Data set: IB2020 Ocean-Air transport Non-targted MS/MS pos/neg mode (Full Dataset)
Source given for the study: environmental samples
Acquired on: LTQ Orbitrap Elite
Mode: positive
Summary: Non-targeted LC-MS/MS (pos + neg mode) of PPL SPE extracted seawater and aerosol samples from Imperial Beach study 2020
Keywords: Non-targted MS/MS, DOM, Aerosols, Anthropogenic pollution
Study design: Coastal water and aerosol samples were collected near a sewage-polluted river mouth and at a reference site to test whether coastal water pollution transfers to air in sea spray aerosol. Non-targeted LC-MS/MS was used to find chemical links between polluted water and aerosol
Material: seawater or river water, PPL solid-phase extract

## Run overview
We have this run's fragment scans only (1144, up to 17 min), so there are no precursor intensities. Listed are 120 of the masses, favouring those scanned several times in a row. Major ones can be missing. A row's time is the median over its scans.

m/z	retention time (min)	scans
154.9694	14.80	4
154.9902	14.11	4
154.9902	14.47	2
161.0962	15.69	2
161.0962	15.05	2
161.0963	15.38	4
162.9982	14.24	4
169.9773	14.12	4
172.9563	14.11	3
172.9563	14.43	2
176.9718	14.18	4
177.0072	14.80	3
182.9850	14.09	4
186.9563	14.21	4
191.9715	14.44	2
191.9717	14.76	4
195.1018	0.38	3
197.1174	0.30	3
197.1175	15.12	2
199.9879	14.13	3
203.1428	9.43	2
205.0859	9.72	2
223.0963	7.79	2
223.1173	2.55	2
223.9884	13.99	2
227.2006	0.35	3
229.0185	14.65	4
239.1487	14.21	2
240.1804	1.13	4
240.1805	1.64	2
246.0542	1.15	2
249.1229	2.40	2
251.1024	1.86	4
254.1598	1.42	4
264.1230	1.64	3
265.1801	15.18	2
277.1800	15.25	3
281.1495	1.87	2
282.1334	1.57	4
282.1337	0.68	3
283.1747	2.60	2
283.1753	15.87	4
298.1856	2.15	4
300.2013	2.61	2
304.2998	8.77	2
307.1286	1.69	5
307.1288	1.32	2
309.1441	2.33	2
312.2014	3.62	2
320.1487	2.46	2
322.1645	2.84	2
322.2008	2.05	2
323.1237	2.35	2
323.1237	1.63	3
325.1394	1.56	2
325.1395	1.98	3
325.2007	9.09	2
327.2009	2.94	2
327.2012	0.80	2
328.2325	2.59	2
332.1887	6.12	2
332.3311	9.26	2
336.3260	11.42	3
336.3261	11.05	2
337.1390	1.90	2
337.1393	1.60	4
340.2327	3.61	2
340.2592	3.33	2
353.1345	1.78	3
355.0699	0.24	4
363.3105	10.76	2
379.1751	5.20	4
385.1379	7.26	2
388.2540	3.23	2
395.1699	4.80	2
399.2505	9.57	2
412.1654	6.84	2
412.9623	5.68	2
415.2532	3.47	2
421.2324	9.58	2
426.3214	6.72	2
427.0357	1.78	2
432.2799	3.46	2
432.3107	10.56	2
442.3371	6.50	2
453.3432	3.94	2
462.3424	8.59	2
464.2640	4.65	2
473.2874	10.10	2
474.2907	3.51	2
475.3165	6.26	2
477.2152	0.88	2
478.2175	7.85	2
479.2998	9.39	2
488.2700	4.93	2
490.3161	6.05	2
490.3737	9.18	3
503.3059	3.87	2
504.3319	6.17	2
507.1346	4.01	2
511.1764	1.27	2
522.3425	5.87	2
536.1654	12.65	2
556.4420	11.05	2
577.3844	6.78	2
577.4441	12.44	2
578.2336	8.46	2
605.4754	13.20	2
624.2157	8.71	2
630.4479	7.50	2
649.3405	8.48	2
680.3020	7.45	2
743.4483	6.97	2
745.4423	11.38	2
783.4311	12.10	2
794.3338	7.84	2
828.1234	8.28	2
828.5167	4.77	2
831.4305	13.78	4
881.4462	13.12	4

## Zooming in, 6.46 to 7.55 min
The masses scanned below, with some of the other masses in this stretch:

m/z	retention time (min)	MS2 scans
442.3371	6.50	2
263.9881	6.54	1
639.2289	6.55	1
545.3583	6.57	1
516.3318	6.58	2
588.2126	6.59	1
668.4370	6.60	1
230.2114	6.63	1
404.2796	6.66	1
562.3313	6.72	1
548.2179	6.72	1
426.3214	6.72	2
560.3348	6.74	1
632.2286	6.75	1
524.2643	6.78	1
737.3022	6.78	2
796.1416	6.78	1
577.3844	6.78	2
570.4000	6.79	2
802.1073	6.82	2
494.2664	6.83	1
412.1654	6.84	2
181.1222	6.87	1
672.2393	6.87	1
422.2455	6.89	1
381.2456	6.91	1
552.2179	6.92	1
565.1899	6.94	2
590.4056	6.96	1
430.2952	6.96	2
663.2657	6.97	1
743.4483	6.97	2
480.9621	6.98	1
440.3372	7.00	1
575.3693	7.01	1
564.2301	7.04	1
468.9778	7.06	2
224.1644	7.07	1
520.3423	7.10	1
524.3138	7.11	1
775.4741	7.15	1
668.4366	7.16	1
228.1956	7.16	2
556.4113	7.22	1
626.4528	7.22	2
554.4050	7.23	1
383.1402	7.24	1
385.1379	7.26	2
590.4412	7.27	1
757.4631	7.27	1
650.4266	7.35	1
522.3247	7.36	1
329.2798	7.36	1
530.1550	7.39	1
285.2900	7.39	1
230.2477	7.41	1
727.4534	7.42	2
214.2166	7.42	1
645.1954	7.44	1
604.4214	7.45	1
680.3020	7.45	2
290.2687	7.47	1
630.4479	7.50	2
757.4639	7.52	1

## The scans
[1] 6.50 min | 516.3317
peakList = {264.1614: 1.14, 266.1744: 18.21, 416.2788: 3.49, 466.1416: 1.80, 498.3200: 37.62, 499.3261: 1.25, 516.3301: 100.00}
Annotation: Ion formula C30H46NO6+; adduct and structure open.
Peaks:
- m/z 516.3301 C30H46NO6+ precursor
- m/z 498.3200 C30H44NO5+ loss of H2O
- m/z 416.2788 C25H38NO4+
- m/z 266.1744 C15H24NO3+

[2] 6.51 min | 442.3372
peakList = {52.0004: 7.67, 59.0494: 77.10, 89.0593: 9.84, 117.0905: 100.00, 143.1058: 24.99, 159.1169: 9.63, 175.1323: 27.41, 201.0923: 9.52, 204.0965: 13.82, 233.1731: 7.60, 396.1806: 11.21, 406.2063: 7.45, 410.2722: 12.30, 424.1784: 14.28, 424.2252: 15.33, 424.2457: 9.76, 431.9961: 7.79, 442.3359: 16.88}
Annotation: [M+NH4]+ of C21H44O8, probably PPG (7), CC(O)COC(C)COC(C)COC(C)COC(C)COC(C)COC(C)CO.
Ranked candidates for C21H44O8 [M+NH4]+:
- PPG (7), CC(O)COC(C)COC(C)COC(C)COC(C)COC(C)COC(C)CO, p=0.82
- other, p=0.18
Peaks:
- m/z 442.3359 C21H48NO8+ precursor
- m/z 233.1731 C12H25O4+
- m/z 175.1323 C9H19O3+
- m/z 159.1169 C12H15+
- m/z 143.1058 C8H15O2+
- m/z 117.0905 C6H13O2+
- m/z 89.0593 C4H9O2+ (piece *COC(C)CO)
- m/z 59.0494 C3H7O+

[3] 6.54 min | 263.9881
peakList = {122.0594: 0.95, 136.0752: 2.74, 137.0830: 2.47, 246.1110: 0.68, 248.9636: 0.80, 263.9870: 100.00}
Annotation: No confident match or formula.

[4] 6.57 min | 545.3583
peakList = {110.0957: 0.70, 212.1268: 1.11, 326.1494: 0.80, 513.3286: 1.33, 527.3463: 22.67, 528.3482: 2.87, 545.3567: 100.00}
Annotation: Ion formula probably C31H49N2O6+.
Peaks:
- m/z 545.3567 C31H49N2O6+ precursor
- m/z 527.3463 C31H47N2O5+ loss of H2O
- m/z 212.1268 C11H18NO3+

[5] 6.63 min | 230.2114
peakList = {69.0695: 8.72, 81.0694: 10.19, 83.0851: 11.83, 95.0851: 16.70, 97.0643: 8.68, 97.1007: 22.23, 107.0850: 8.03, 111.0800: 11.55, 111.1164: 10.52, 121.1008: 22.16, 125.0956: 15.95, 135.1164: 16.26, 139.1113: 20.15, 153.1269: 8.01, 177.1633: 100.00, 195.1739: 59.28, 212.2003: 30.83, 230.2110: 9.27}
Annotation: Ion formula C13H28NO2+; adduct and structure open. Class: Fatty Acyls.
Peaks:
- m/z 230.2110 C13H28NO2+ precursor
- m/z 212.2003 C13H26NO+ loss of H2O
- m/z 195.1739 C13H23O+ loss of H2O + NH3
- m/z 177.1633 C13H21+ loss of 2 H2O + NH3
- m/z 153.1269 C10H17O+
- m/z 135.1164 C10H15+
- m/z 125.0956 C8H13O+
- m/z 121.1008 C9H13+
- m/z 111.1164 C8H15+
- m/z 111.0800 C7H11O+
- m/z 107.0850 C8H11+
- m/z 97.1007 C7H13+
- m/z 97.0643 C6H9O+
- m/z 95.0851 C7H11+
- m/z 83.0851 C6H11+
- m/z 81.0694 C6H9+
- m/z 69.0695 C5H9+

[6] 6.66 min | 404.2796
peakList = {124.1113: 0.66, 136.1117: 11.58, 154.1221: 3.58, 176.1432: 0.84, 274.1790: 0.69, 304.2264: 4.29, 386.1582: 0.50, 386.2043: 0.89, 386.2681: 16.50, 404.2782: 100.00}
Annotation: Ion formula C24H38NO4+; adduct and structure open.
Peaks:
- m/z 404.2782 C24H38NO4+ precursor
- m/z 386.2681 C24H36NO3+ loss of H2O
- m/z 304.2264 C19H30NO2+
- m/z 274.1790 C17H24NO2+
- m/z 176.1432 C12H18N+
- m/z 154.1221 C9H16NO+
- m/z 136.1117 C9H14N+

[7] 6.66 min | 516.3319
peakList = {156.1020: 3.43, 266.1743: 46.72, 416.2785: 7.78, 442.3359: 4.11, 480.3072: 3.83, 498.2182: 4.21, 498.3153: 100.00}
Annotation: Ion formula probably C30H46NO6+. A better scan would help confirm this.

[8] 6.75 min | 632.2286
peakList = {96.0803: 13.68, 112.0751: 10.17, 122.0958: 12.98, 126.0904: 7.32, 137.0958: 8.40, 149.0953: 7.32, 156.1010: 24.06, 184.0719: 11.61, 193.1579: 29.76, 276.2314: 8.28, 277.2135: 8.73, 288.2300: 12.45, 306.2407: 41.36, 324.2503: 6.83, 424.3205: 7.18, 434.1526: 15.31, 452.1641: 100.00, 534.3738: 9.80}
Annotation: Precursor loses C6H12O6 to 452.1641. Small ions: 156.1010 C8H14NO2+, 149.0953 C10H13O+, 137.0958 C9H13O+, 126.0904 C7H12NO+, 122.0958 C8H12N+, 112.0751 C6H10NO+, 96.0803 C6H10N+.

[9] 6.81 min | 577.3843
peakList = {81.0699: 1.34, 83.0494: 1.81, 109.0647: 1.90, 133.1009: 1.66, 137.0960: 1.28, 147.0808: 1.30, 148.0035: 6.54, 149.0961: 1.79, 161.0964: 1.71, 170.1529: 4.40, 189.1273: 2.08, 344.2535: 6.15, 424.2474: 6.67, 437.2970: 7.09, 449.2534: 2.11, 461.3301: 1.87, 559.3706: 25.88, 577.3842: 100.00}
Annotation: Ion formula probably C32H53N2O7+. Another ion of the same compound would help confirm this.
Peaks:
- m/z 577.3842 C32H53N2O7+ precursor
- m/z 559.3706 C32H51N2O6+ loss of H2O
- m/z 189.1273 C13H17O+
- m/z 170.1529 C10H20NO+
- m/z 161.0964 C11H13O+
- m/z 149.0961 C10H13O+
- m/z 147.0808 C10H11O+
- m/z 137.0960 C9H13O+
- m/z 133.1009 C10H13+
- m/z 109.0647 C7H9O+
- m/z 83.0494 C5H7O+
- m/z 81.0699 C6H9+

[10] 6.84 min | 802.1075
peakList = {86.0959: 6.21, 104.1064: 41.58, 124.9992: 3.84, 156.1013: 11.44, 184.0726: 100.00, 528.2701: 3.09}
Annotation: Small ions: 156.1013 C8H14NO2+, 104.1064 C5H14NO+, 86.0959 C5H12N+.

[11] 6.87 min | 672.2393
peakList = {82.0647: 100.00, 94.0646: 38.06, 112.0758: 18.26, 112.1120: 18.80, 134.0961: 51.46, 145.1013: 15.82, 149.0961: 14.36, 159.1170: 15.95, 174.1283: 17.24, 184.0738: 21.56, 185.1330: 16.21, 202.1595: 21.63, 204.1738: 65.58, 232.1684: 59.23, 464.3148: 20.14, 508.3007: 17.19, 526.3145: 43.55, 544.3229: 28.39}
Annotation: Small ions: 134.0961 C9H12N+, 112.1120 C7H14N+, 94.0646 C6H8N+, 82.0647 C5H8N+.

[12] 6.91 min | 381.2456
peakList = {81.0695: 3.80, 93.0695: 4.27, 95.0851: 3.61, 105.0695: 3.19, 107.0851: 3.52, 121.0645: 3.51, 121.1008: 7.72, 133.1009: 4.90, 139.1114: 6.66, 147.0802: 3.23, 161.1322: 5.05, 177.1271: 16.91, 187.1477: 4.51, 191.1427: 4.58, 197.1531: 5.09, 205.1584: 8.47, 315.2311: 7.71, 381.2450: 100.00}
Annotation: Level 4: C22H37O3S+.
Peaks:
- m/z 381.2450 C22H37O3S+ precursor
- m/z 315.2311 C21H31O2+
- m/z 205.1584 C14H21O+
- m/z 197.1531 C12H21O2+
- m/z 191.1427 C13H19O+
- m/z 187.1477 C14H19+
- m/z 177.1271 C12H17O+
- m/z 161.1322 C12H17+
- m/z 147.0802 C10H11O+
- m/z 139.1114 C9H15O+
- m/z 133.1009 C10H13+
- m/z 121.1008 C9H13+
- m/z 121.0645 C8H9O+
- m/z 107.0851 C8H11+
- m/z 105.0695 C8H9+
- m/z 95.0851 C7H11+
- m/z 93.0695 C7H9+
- m/z 81.0695 C6H9+

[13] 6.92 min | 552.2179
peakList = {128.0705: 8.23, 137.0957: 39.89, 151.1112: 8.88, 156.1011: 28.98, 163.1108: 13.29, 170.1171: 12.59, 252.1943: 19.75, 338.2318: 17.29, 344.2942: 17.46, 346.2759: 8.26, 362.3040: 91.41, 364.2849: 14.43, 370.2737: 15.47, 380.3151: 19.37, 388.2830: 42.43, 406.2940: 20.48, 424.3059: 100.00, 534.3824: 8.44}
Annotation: Small ions: 170.1171 C9H16NO2+, 163.1108 C11H15O+, 156.1011 C8H14NO2+, 151.1112 C10H15O+, 137.0957 C9H13O+, 128.0705 C6H10NO2+.

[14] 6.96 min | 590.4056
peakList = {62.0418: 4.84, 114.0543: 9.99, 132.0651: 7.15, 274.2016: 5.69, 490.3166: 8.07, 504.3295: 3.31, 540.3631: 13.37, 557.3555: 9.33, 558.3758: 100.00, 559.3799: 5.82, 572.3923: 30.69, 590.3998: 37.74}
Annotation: Ion C34H56NO7+, likely [M+H]+ of C34H55NO7; structure open. Class: Macrolides and analogues.
Peaks:
- m/z 590.3998 C34H56NO7+ precursor
- m/z 572.3923 C34H54NO6+ loss of H2O
- m/z 558.3758 C33H52NO6+ loss of CH4O
- m/z 132.0651 C5H10NO3+
- m/z 114.0543 C5H8NO2+

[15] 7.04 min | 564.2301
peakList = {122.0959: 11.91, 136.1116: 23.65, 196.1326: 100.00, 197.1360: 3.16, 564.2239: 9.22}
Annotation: Small ions: 136.1116 C9H14N+, 122.0959 C8H12N+.

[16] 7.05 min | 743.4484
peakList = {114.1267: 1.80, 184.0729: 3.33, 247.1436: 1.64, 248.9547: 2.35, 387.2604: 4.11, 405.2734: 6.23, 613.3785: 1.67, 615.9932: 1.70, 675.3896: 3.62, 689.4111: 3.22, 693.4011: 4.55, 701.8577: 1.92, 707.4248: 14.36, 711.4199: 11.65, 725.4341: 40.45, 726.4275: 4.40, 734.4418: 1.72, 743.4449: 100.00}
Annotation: Ion formula probably C44H64NaO8+. Another ion of the same compound would help confirm this.
Peaks:
- m/z 743.4449 C44H64NaO8+ precursor
- m/z 725.4341 C44H62NaO7+ loss of H2O
- m/z 711.4199 C43H60NaO7+ loss of CH4O

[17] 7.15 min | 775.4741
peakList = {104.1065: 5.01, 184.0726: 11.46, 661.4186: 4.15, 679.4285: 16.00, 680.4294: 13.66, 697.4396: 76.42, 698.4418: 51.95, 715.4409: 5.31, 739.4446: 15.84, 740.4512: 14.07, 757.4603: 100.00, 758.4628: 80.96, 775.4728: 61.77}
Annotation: Precursor loses H2O to 757.4603. Small ions: 104.1065 C5H14NO+.

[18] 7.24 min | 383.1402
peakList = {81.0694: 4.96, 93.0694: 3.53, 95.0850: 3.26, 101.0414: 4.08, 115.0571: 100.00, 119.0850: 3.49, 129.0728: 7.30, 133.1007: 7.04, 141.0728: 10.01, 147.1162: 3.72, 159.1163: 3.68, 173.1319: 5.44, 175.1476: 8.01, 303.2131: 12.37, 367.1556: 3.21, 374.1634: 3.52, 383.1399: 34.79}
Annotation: Small ions: 173.1319 C13H17+, 133.1007 C10H13+.

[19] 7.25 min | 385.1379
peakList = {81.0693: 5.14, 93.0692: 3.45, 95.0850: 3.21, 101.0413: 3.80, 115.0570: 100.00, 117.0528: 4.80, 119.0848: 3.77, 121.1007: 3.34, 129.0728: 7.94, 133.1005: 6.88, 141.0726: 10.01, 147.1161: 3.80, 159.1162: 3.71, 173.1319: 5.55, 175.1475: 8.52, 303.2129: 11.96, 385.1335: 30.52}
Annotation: Small ions: 173.1319 C13H17+, 133.1005 C10H13+, 81.0693 C6H9+.

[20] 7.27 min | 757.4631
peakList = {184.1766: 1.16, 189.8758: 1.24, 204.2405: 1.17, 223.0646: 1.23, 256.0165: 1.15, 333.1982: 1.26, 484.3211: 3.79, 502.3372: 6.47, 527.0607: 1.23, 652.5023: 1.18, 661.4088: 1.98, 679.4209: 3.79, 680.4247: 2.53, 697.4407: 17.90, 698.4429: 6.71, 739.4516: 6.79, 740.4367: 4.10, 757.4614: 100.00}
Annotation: Ion formula probably C42H65N2O10+. A better scan would help confirm this.
Peaks:
- m/z 757.4614 C42H65N2O10+ precursor
- m/z 739.4516 C42H63N2O9+ loss of H2O
- m/z 697.4407 C40H61N2O8+ loss of C2H4O2
- m/z 680.4247 C41H60O8+•
- m/z 661.4088 C41H57O7+
- m/z 502.3372 C29H46N2O5+•

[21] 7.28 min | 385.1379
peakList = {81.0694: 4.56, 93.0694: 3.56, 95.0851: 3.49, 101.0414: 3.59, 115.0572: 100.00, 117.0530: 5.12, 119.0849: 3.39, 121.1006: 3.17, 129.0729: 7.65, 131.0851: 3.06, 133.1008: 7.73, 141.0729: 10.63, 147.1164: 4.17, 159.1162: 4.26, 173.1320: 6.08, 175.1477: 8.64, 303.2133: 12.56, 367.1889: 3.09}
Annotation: Small ions: 173.1320 C13H17+, 133.1008 C10H13+. Tentative formulas, best first: C21H22FN2O2S+, score 0.22.

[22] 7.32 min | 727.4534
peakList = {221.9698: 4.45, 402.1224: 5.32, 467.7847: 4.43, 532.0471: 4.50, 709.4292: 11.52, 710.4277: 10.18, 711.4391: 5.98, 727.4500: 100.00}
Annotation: Ion formula probably C41H63N2O9+. A better scan would help confirm this.

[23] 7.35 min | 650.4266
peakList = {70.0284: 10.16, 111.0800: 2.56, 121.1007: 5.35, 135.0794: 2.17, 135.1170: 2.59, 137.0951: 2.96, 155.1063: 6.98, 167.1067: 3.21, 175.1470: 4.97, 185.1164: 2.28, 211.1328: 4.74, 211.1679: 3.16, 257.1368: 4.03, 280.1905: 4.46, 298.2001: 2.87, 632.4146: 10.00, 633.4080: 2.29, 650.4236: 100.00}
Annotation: Ion formula probably C36H60NO9+.
Peaks:
- m/z 650.4236 C36H60NO9+ precursor
- m/z 632.4146 C36H58NO8+ loss of H2O
- m/z 298.2001 C16H28NO4+
- m/z 280.1905 C16H26NO3+
- m/z 257.1368 C13H21O5+
- m/z 211.1679 C13H23O2+
- m/z 211.1328 C12H19O3+
- m/z 185.1164 C10H17O3+
- m/z 175.1470 C13H19+
- m/z 167.1067 C10H15O2+
- m/z 155.1063 C9H15O2+
- m/z 137.0951 C9H13O+
- m/z 135.1170 C10H15+
- m/z 135.0794 C9H11O+
- m/z 121.1007 C9H13+
- m/z 111.0800 C7H11O+
- m/z 70.0284 C3H4NO+

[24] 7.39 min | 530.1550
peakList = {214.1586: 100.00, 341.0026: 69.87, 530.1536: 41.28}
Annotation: Tentative formulas, best first: C28H24N3O8+, score 0.16.

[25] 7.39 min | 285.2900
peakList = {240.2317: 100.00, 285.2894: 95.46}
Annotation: [M+H]+ of C17H36N2O; a weak lead is N-[3-(Dimethylamino)propyl]dodecanamide, CCCCCCCCCCCC(=O)NCCCN(C)C or something close to it. Class: Fatty Acyls.
Peaks:
- m/z 285.2894 C17H37N2O+ precursor
- m/z 240.2317 C15H30NO+ loss of C2H7N

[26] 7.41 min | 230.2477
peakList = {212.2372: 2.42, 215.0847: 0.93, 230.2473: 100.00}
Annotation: Ion C14H32NO+, likely [M+H]+ of C14H31NO; structure open. A better scan would help confirm this.
Ranked candidates for C14H31NO [M+H]+:
- 14-aminotetradecan-1-ol, NCCCCCCCCCCCCCCO, p=0.25
- 12-(dimethylamino)dodecan-6-ol, CCCCCC(O)CCCCCCN(C)C, p=0.10
- other, p=0.65
Peaks:
- m/z 230.2473 C14H32NO+ precursor
- m/z 212.2372 C14H30N+ loss of H2O

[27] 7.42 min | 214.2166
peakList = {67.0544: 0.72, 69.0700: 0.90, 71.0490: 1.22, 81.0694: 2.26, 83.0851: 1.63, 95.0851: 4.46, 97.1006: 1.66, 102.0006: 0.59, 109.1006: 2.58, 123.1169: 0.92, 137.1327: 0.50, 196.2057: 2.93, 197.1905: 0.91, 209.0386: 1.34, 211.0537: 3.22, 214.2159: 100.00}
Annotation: Ion C13H28NO+, likely [M+H]+ of C13H27NO; structure open.
Peaks:
- m/z 214.2159 C13H28NO+ precursor
- m/z 196.2057 C13H26N+ loss of H2O
- m/z 137.1327 C10H17+
- m/z 109.1006 C8H13+
- m/z 97.1006 C7H13+
- m/z 95.0851 C7H11+
- m/z 83.0851 C6H11+
- m/z 81.0694 C6H9+
- m/z 71.0490 C4H7O+
- m/z 69.0700 C5H9+
- m/z 67.0544 C5H7+

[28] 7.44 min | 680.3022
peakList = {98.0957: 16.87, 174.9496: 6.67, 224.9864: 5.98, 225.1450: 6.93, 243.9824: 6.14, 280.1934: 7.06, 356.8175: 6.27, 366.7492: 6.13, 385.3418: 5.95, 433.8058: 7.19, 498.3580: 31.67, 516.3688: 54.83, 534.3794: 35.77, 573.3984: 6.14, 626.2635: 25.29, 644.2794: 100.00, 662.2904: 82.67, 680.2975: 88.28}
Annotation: Precursor loses H2O to 662.2904, 2 H2O to 644.2794. Small ions: 98.0957 C6H12N+.

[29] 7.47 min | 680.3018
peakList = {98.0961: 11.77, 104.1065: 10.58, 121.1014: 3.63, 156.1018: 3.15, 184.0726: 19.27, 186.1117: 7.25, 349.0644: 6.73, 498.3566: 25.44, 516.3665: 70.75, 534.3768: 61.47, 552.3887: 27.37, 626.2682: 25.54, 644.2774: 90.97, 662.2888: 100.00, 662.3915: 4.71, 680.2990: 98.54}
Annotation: Precursor loses H2O to 662.2888, 2 H2O to 644.2774, 3 H2O to 626.2682. Small ions: 104.1065 C5H14NO+, 98.0961 C6H12N+.

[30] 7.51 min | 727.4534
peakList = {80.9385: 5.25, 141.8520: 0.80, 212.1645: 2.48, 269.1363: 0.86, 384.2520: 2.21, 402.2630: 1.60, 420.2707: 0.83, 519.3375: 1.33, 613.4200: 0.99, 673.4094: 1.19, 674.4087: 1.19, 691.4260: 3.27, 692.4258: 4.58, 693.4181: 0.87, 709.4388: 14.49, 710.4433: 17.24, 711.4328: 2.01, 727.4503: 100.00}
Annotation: Ion formula probably C41H63N2O9+. A better scan would help confirm this.

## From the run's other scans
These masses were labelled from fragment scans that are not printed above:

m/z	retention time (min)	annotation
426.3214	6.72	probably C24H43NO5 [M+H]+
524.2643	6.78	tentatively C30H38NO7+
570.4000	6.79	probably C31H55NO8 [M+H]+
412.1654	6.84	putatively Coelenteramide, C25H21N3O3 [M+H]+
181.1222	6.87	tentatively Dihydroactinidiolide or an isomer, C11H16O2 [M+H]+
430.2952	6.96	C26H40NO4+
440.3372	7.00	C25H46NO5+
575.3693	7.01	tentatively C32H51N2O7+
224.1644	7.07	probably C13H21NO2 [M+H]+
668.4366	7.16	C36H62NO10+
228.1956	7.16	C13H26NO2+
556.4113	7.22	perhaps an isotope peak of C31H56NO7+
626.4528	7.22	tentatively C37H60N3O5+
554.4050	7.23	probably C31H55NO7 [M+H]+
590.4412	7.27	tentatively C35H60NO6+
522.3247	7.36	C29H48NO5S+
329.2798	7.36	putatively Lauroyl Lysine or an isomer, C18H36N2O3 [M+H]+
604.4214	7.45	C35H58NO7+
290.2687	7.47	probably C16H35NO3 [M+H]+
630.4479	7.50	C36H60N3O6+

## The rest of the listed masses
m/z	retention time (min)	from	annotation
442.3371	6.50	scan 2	likely PPG (7), C21H44O8 [M+NH4]+, usually a lab contaminant
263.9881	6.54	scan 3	unknown
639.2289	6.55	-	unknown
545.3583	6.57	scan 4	tentatively C31H49N2O6+
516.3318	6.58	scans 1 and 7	C30H46NO6+
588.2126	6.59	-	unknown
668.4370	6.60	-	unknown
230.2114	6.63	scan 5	C13H28NO2+
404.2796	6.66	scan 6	C24H38NO4+
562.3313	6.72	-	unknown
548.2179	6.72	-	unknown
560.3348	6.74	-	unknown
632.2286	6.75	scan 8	unknown
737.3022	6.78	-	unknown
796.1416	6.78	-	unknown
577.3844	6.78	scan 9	tentatively C32H53N2O7+
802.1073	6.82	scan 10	unknown
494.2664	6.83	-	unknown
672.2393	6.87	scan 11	unknown
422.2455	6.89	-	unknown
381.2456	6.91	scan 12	C22H37O3S+
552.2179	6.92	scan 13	unknown
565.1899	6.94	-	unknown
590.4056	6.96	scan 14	probably C34H55NO7 [M+H]+
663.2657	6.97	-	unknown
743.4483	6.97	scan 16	tentatively C44H64NaO8+
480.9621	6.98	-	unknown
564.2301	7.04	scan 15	unknown
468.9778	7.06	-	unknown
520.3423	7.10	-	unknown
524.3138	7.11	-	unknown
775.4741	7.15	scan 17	unknown
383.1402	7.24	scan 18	unknown
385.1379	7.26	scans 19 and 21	unknown
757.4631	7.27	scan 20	tentatively C42H65N2O10+
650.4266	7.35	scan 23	tentatively C36H60NO9+
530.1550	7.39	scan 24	unknown
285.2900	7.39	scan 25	tentatively N-[3-(Dimethylamino)propyl]dodecanamide or an isomer, C17H36N2O [M+H]+, usually a lab contaminant
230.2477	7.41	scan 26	probably C14H31NO [M+H]+
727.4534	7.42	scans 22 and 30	tentatively C41H63N2O9+
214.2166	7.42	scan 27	probably C13H27NO [M+H]+
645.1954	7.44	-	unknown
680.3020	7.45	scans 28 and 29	unknown
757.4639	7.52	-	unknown